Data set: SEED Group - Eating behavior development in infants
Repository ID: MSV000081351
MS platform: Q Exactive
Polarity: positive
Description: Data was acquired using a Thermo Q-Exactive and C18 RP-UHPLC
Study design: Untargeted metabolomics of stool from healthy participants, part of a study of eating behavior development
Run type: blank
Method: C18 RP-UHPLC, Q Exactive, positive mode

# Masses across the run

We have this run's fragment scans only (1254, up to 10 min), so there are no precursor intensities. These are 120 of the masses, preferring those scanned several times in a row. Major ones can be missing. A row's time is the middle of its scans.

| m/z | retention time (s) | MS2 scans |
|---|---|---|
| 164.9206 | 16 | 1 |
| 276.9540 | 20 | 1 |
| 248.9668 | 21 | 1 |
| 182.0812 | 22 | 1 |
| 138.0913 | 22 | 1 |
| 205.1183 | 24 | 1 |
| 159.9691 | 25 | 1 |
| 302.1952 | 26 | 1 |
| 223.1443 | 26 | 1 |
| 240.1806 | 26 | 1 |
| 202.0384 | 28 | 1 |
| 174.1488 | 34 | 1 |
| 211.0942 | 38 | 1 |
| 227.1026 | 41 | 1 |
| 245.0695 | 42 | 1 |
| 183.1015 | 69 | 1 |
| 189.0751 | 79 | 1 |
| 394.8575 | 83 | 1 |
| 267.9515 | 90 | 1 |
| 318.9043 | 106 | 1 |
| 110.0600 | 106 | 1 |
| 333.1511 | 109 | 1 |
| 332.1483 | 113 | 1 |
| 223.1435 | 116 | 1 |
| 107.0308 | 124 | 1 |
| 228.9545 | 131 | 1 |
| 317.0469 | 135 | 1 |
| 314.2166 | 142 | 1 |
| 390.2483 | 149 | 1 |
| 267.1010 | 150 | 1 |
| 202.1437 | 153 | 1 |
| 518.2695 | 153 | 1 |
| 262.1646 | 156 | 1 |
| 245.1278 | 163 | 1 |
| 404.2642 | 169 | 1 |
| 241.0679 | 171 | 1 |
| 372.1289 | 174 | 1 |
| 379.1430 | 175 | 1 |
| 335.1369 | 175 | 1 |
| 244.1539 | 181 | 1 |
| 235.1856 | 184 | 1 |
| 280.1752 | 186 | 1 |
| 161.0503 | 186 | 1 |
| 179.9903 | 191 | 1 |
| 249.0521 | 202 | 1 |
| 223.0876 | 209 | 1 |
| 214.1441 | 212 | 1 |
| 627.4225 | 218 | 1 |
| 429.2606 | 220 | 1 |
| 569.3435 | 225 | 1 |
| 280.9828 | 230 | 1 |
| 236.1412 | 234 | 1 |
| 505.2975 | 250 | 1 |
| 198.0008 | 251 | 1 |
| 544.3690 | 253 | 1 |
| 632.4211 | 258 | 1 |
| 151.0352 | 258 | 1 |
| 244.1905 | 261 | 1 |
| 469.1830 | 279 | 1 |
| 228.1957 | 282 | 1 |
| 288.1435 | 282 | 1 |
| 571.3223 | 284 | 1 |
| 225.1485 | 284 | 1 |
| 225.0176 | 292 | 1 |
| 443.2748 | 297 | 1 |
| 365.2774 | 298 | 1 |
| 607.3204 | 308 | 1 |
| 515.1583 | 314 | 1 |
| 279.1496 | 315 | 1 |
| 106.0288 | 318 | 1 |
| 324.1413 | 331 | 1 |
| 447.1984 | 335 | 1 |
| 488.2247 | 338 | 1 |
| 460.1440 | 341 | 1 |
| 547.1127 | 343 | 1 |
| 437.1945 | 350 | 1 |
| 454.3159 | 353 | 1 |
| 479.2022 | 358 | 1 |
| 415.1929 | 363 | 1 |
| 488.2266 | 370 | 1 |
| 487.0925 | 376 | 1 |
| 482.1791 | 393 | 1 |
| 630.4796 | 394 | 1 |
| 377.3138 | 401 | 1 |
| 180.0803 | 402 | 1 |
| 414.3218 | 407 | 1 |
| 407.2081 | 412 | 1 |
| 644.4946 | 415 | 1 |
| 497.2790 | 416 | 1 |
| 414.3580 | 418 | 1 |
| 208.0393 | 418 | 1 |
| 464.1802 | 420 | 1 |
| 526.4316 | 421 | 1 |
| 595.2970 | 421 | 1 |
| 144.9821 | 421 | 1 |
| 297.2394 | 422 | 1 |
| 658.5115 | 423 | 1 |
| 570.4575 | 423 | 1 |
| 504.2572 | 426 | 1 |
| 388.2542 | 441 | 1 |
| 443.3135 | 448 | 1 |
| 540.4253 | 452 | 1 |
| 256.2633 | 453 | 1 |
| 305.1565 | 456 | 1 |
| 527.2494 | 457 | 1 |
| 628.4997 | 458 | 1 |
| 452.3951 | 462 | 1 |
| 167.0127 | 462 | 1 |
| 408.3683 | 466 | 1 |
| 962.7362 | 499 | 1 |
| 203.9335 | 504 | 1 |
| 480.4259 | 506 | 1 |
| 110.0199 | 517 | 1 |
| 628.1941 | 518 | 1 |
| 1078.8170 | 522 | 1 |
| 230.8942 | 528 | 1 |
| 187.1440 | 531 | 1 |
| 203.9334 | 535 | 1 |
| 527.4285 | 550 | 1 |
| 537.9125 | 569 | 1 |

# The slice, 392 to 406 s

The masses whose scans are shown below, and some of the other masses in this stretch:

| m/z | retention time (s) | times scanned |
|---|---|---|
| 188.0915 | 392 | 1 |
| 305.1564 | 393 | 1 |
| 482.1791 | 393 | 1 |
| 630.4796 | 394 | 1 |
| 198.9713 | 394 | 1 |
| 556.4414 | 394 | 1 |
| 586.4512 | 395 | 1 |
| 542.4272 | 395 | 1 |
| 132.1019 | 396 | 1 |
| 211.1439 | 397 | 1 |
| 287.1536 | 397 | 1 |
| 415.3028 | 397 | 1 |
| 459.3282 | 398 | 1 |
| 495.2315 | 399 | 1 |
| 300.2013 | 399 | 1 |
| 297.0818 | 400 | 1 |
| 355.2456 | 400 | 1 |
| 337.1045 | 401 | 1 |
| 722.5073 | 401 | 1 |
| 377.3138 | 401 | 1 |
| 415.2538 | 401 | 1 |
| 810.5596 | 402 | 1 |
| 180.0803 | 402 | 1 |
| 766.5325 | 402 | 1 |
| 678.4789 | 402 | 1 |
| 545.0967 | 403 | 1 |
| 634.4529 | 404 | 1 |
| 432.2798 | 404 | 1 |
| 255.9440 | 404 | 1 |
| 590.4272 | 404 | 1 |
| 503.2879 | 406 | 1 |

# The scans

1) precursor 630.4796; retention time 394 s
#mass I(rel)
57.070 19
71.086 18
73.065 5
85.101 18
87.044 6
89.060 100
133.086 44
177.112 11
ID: [M+NH4]+ of C31H64O11; a weak lead is CCCCCCCCCCCOCCOCCOCCOCCOCCOCCOCCOCCOCCOCCO or something close to it. Likely class: Organooxygen compounds.
Assigned peaks: 57.070: C4H9+; 71.086: C5H11+; 73.065: C4H9O+; 85.101: C6H13+; 87.044: C4H7O2+; 89.060: C4H9O2+; 133.086: C6H13O3+; 177.112: C8H17O4+

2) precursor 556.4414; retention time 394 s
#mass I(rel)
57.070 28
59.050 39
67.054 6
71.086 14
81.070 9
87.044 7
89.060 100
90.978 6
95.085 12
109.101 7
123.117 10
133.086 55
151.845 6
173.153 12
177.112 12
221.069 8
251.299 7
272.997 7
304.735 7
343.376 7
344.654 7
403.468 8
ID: Likely Octaethylene glycol monododecyl ether, CCCCCCCCCCCCOCCOCCOCCOCCOCCOCCOCCOCCO or a close isomer (C28H58O9, [M+NH4]+).
Assigned peaks: 57.070: C4H9+; 59.050: C3H7O+; 67.054: C5H7+; 71.086: C5H11+; 81.070: C6H9+; 87.044: C4H7O2+; 89.060: C4H9O2+; 95.085: C7H11+; 109.101: C8H13+; 123.117: C9H15+; 133.086: C6H13O3+; 173.153: C10H21O2+; 177.112: C8H17O4+

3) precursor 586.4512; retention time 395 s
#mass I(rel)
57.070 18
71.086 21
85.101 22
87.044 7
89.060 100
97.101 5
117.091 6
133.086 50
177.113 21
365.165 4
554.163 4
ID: [M+NH4]+ of C29H60O10; a weak lead is CCCCCCCCCCCOCCOCCOCCOCCOCCOCCOCCOCCOCCO or something close to it.
Assigned peaks: 57.070: C4H9+; 71.086: C5H11+; 85.101: C6H13+; 87.044: C4H7O2+; 89.060: C4H9O2+; 97.101: C7H13+; 117.091: C6H13O2+; 133.086: C6H13O3+; 177.113: C8H17O4+

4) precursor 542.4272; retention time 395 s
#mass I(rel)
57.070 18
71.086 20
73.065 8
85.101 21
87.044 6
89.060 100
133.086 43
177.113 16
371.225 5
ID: [M+NH4]+ of C27H56O9; a weak lead is CCCCCCCCCCCOCCOCCOCCOCCOCCOCCOCCOCCO or something close to it.
Assigned peaks: 57.070: C4H9+; 71.086: C5H11+; 73.065: C4H9O+; 85.101: C6H13+; 87.044: C4H7O2+; 89.060: C4H9O2+; 133.086: C6H13O3+; 177.113: C8H17O4+

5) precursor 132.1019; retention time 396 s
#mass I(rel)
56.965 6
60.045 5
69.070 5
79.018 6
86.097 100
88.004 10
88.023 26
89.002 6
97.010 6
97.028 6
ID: [M+H]+ of C6H13NO2; a weak lead is Leucine, CC(C)CC(N)C(=O)O or something close to it.
Assigned peaks: 60.045: C2H6NO+ (C4H8O lost); 69.070: C5H9+ (CH5NO2 lost); 86.097: C5H12N+ (CH2O2 lost)

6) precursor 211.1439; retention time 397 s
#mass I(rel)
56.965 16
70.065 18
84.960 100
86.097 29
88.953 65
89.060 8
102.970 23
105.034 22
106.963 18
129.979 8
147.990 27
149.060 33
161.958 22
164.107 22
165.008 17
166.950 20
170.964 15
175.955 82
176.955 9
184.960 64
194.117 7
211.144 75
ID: Ion formula probably C11H19N2O2+. This scan alone may not settle the call. Some main peaks are unassigned, so the spectrum may be mixed.

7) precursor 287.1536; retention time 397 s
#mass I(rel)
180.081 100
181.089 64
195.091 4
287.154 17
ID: C20H19N2+; most likely C20H18N2 as [M+H]+. No structure assigned.
Assigned peaks: 180.081: C13H10N+; 181.089: C13H11N+•; 195.091: C13H11N2+ (C7H8 lost); 287.154: C20H19N2+ precursor

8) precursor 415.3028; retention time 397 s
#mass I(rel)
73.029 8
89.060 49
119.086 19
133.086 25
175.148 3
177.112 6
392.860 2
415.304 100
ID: Small ions: 119.086 C9H11+, 89.060 C4H9O2+, 73.029 C3H5O2+. Tentative formulas, best first: C21H44NaO6+, score 0.24.

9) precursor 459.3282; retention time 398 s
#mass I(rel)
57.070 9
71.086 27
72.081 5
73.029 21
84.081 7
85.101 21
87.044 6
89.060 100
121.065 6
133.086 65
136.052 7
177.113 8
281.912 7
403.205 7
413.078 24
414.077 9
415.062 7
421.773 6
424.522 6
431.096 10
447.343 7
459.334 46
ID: C23H48NaO7+; most likely C23H48O7 as [M+Na]+. No structure assigned. This ion alone may not settle the call.
Assigned peaks: 57.070: C4H9+; 71.086: C5H11+; 73.029: C3H5O2+; 85.101: C6H13+; 87.044: C4H7O2+; 89.060: C4H9O2+; 121.065: C8H9O+; 133.086: C6H13O3+; 177.113: C8H17O4+; 459.334: C23H48NaO7+ precursor

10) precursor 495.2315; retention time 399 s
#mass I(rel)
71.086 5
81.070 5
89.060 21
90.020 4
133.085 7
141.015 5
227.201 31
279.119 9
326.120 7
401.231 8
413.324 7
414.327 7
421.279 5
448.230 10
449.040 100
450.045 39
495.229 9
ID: Small ions: 89.060 C4H9O2+, 81.070 C6H9+, 71.086 C5H11+.

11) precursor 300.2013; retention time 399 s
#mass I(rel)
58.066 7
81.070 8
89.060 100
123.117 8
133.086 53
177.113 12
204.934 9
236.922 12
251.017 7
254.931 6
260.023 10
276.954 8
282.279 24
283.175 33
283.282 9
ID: [M+NH4]+ of C12H26O7; best candidate, uncertain: Hexaethylene glycol, OCCOCCOCCOCCOCCOCCO.
Assigned peaks: 81.070: C6H9+; 89.060: C4H9O2+; 123.117: C9H15+; 133.086: C6H13O3+; 283.175: C12H27O7+ (NH3 lost)
Candidates for C12H26O7 [M+NH4]+, with the chance of each: Hexaethylene glycol, OCCOCCOCCOCCOCCOCCO (0.61); something else (0.39)

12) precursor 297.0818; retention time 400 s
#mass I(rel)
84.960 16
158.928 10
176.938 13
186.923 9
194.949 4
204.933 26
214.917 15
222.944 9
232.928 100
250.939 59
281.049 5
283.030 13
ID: Likely iron adduct ion: FeC10H25O4S+.

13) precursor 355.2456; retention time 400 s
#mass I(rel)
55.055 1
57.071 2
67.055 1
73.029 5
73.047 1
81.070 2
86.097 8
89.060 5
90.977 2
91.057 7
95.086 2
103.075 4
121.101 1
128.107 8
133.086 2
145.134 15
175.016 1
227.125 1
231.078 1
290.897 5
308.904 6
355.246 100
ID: Small ions: 145.134 C7H17N2O+, 133.086 C6H13O3+, 128.107 C7H14NO+, 121.101 C9H13+, 95.086 C7H11+, 89.060 C4H9O2+, 86.097 C5H12N+, 81.070 C6H9+, 73.029 C3H5O2+, 67.055 C5H7+, 57.071 C4H9+, 55.055 C4H7+.

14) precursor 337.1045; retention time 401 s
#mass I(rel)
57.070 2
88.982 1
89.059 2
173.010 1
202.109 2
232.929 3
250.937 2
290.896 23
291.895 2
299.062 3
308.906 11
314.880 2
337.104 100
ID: Ion formula C18H18NaO5+; adduct and structure open. This ion alone may not settle the call.

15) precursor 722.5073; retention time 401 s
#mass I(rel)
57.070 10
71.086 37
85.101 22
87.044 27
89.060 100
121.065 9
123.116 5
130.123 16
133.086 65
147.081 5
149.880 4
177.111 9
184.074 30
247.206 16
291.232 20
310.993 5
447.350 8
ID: Small ions: 133.086 C6H13O3+, 130.123 C7H16NO+, 121.065 C8H9O+, 89.060 C4H9O2+, 87.044 C4H7O2+, 85.101 C6H13+, 71.086 C5H11+, 57.070 C4H9+.

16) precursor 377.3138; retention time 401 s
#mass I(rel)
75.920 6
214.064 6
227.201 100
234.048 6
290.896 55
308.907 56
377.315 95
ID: Ion formula C21H42N2NaO2+; adduct and structure open. This ion alone may not settle the call.

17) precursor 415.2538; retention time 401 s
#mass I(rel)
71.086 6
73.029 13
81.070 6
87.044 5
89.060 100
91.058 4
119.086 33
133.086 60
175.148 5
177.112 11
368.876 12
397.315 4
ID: Likely Nonaethylene glycol, OCCOCCOCCOCCOCCOCCOCCOCCOCCO (C18H38O10, [M+H]+). Likely class: Organooxygen compounds.
Assigned peaks: 71.086: C5H11+; 73.029: C3H5O2+; 81.070: C6H9+; 87.044: C4H7O2+; 89.060: C4H9O2+ (*CCOCCO); 119.086: C9H11+; 133.086: C6H13O3+ (*CCOCCOCCO); 175.148: C13H19+; 177.112: C8H17O4+ (*CCOCCOCCOCCO)
Candidates for C18H38O10 [M+H]+, with the chance of each: Nonaethylene glycol, OCCOCCOCCOCCOCCOCCOCCOCCOCCO (0.87); something else (0.13)

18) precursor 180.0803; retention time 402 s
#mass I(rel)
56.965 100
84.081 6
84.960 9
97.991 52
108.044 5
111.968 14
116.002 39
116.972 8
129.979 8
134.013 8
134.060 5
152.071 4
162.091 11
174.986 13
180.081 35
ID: Small ions: 84.081 C5H10N+.

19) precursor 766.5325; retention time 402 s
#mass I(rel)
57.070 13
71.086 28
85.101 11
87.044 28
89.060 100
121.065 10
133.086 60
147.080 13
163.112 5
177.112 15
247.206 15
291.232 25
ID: [M+NH4]+ of C39H72O13; a weak lead is CCCCCCCCCc1ccc(OCCOCCOCCOCCOCCOCCOCCOCCOCCOCCOCCOCCO)cc1 or something close to it.
Assigned peaks: 57.070: C4H9+; 71.086: C5H11+; 85.101: C6H13+; 87.044: C4H7O2+; 89.060: C4H9O2+; 121.065: C8H9O+; 133.086: C6H13O3+; 147.080: C10H11O+; 163.112: C11H15O+; 177.112: C8H17O4+; 247.206: C17H27O+; 291.232: C19H31O2+
Candidates for C39H72O13 [M+NH4]+, with the chance of each: CCCCCCCCCc1ccc(OCCOCCOCCOCCOCCOCCOCCOCCOCCOCCOCCOCCO)cc1 (0.34); CCCCCCC(C)(C)c1ccc(OCCOCCOCCOCCOCCOCCOCCOCCOCCOCCOCCOCCO)cc1 (0.10); CCC(C)CCC(CC)c1ccc(OCCOCCOCCOCCOCCOCCOCCOCCOCCOCCOCCOCCO)cc1 (0.06); CCCCC(CCCC)c1ccc(OCCOCCOCCOCCOCCOCCOCCOCCOCCOCCOCCOCCO)cc1 (0.03); something else (0.47)

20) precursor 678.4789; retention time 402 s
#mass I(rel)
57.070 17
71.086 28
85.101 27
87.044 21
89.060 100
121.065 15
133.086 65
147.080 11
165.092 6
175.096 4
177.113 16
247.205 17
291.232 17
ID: C35H68NO11+; most likely C35H64O11 as [M+NH4]+. No structure assigned.
Assigned peaks: 57.070: C4H9+; 71.086: C5H11+; 85.101: C6H13+; 87.044: C4H7O2+; 89.060: C4H9O2+; 121.065: C8H9O+; 133.086: C6H13O3+; 147.080: C10H11O+; 165.092: C10H13O2+; 175.096: C8H15O4+; 177.113: C8H17O4+; 247.205: C17H27O+; 291.232: C19H31O2+
Candidates for C35H64O11 [M+NH4]+, with the chance of each: CCCCCCCCCc1ccc(OCCOCCOCCOCCOCCOCCOCCOCCOCCOCCO)cc1 (0.29); CCCCCCC(C)(C)c1ccc(OCCOCCOCCOCCOCCOCCOCCOCCOCCOCCO)cc1 (0.14); CC(C)C(C)CC(C)(C)c1ccc(OCCOCCOCCOCCOCCOCCOCCOCCOCCOCCO)cc1 (0.06); CC(C)CCCCCCc1ccc(OCCOCCOCCOCCOCCOCCOCCOCCOCCOCCO)cc1 (0.03); something else (0.48)

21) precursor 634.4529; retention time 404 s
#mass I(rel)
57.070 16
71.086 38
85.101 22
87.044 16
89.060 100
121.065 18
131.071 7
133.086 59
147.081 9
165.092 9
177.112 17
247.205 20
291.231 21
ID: Putatively Nonoxynol-9 (C33H60O10, [M+NH4]+): CCCCCCCCCc1ccc(OCCOCCOCCOCCOCCOCCOCCOCCOCCO)cc1.
Assigned peaks: 57.070: C4H9+ (*CCCC); 71.086: C5H11+ (*CCCCC); 85.101: C6H13+ (*CCCCCC); 87.044: C4H7O2+; 89.060: C4H9O2+ (*CCOCCO); 121.065: C8H9O+; 131.071: C6H11O3+; 133.086: C6H13O3+ (*CCOCCOCCO); 147.081: C10H11O+; 165.092: C10H13O2+; 177.112: C8H17O4+ (*CCOCCOCCOCCO); 247.205: C17H27O+ (*CCOc1ccc(CCCCCCCCC)cc1); 291.231: C19H31O2+ (*CCOCCOc1ccc(CCCCCCCCC)cc1)

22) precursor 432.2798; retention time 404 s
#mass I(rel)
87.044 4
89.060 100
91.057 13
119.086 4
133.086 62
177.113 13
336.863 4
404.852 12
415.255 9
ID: Likely Nonaethylene glycol, OCCOCCOCCOCCOCCOCCOCCOCCOCCO (C18H38O10, [M+NH4]+). Likely class: Organooxygen compounds.
Assigned peaks: 87.044: C4H7O2+; 89.060: C4H9O2+ (*CCOCCO); 119.086: C9H11+; 133.086: C6H13O3+ (*CCOCCOCCO); 177.113: C8H17O4+ (*CCOCCOCCOCCO); 415.255: C18H39O10+ (NH3 lost)
Candidates for C18H38O10 [M+NH4]+, with the chance of each: Nonaethylene glycol, OCCOCCOCCOCCOCCOCCOCCOCCOCCO (0.85); something else (0.15)

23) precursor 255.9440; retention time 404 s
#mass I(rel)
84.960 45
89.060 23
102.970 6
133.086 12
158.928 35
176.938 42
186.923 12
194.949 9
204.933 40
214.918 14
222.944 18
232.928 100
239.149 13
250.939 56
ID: Reads as inorganic or metal-containing ion.

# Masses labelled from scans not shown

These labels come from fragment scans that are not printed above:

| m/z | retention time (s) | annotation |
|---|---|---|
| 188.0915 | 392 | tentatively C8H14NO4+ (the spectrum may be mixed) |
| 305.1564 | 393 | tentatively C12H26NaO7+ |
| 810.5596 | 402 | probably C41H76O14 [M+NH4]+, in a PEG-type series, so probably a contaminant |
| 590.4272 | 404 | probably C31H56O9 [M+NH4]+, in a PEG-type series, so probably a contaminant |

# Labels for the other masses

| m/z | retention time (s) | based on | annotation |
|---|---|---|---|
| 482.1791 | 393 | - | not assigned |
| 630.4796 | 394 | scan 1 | tentatively CCCCCCCCCCCOCCOCCOCCOCCOCCOCCOCCOCCOCCOCCO or an isomer, C31H64O11 [M+NH4]+, usually a lab contaminant |
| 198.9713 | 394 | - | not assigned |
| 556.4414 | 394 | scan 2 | likely Octaethylene glycol monododecyl ether or an isomer, C28H58O9 [M+NH4]+, usually a lab contaminant |
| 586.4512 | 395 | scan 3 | tentatively CCCCCCCCCCCOCCOCCOCCOCCOCCOCCOCCOCCOCCO or an isomer, C29H60O10 [M+NH4]+, usually a lab contaminant |
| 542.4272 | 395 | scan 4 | tentatively CCCCCCCCCCCOCCOCCOCCOCCOCCOCCOCCOCCO or an isomer, C27H56O9 [M+NH4]+, usually a lab contaminant |
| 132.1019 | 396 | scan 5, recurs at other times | tentatively Leucine or an isomer, C6H13NO2 [M+H]+ (perhaps background, or a peak's tail) |
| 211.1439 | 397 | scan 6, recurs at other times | tentatively C11H19N2O2+ (the spectrum may be mixed) (perhaps background, or a peak's tail) |
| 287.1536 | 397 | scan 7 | probably C20H18N2 [M+H]+ |
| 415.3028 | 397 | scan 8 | not assigned |
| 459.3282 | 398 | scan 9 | probably C23H48O7 [M+Na]+ |
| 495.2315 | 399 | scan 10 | not assigned |
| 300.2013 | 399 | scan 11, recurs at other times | tentatively Hexaethylene glycol, C12H26O7 [M+NH4]+, usually a lab contaminant (perhaps background, or a peak's tail) |
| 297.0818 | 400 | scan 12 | probably an iron adduct ion |
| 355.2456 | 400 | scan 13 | not assigned |
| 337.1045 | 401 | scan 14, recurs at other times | probably C18H18NaO5+ (perhaps background, or a peak's tail) |
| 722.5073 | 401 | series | probably a PEG-type polymer or detergent, in a series 44.026 Da apart in neutral mass |
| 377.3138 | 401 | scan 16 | probably C21H42N2NaO2+ |
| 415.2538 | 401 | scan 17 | likely Nonaethylene glycol, C18H38O10 [M+H]+, usually a lab contaminant |
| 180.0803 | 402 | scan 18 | not assigned |
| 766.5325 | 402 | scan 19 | tentatively CCCCCCCCCc1ccc(OCCOCCOCCOCCOCCOCCOCCOCCOCCOCCOCCOCCO)cc1 or an isomer, C39H72O13 [M+NH4]+, usually a lab contaminant |
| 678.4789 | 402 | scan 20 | probably C35H64O11 [M+NH4]+, in a PEG-type series, so probably a contaminant |
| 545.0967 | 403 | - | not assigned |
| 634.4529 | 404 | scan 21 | putatively Nonoxynol-9, C33H60O10 [M+NH4]+, usually a lab contaminant |
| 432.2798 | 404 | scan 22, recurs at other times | likely Nonaethylene glycol, C18H38O10 [M+NH4]+, usually a lab contaminant (perhaps background, or a peak's tail) |
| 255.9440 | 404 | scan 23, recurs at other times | probably an inorganic or metal-containing ion (perhaps background, or a peak's tail) |
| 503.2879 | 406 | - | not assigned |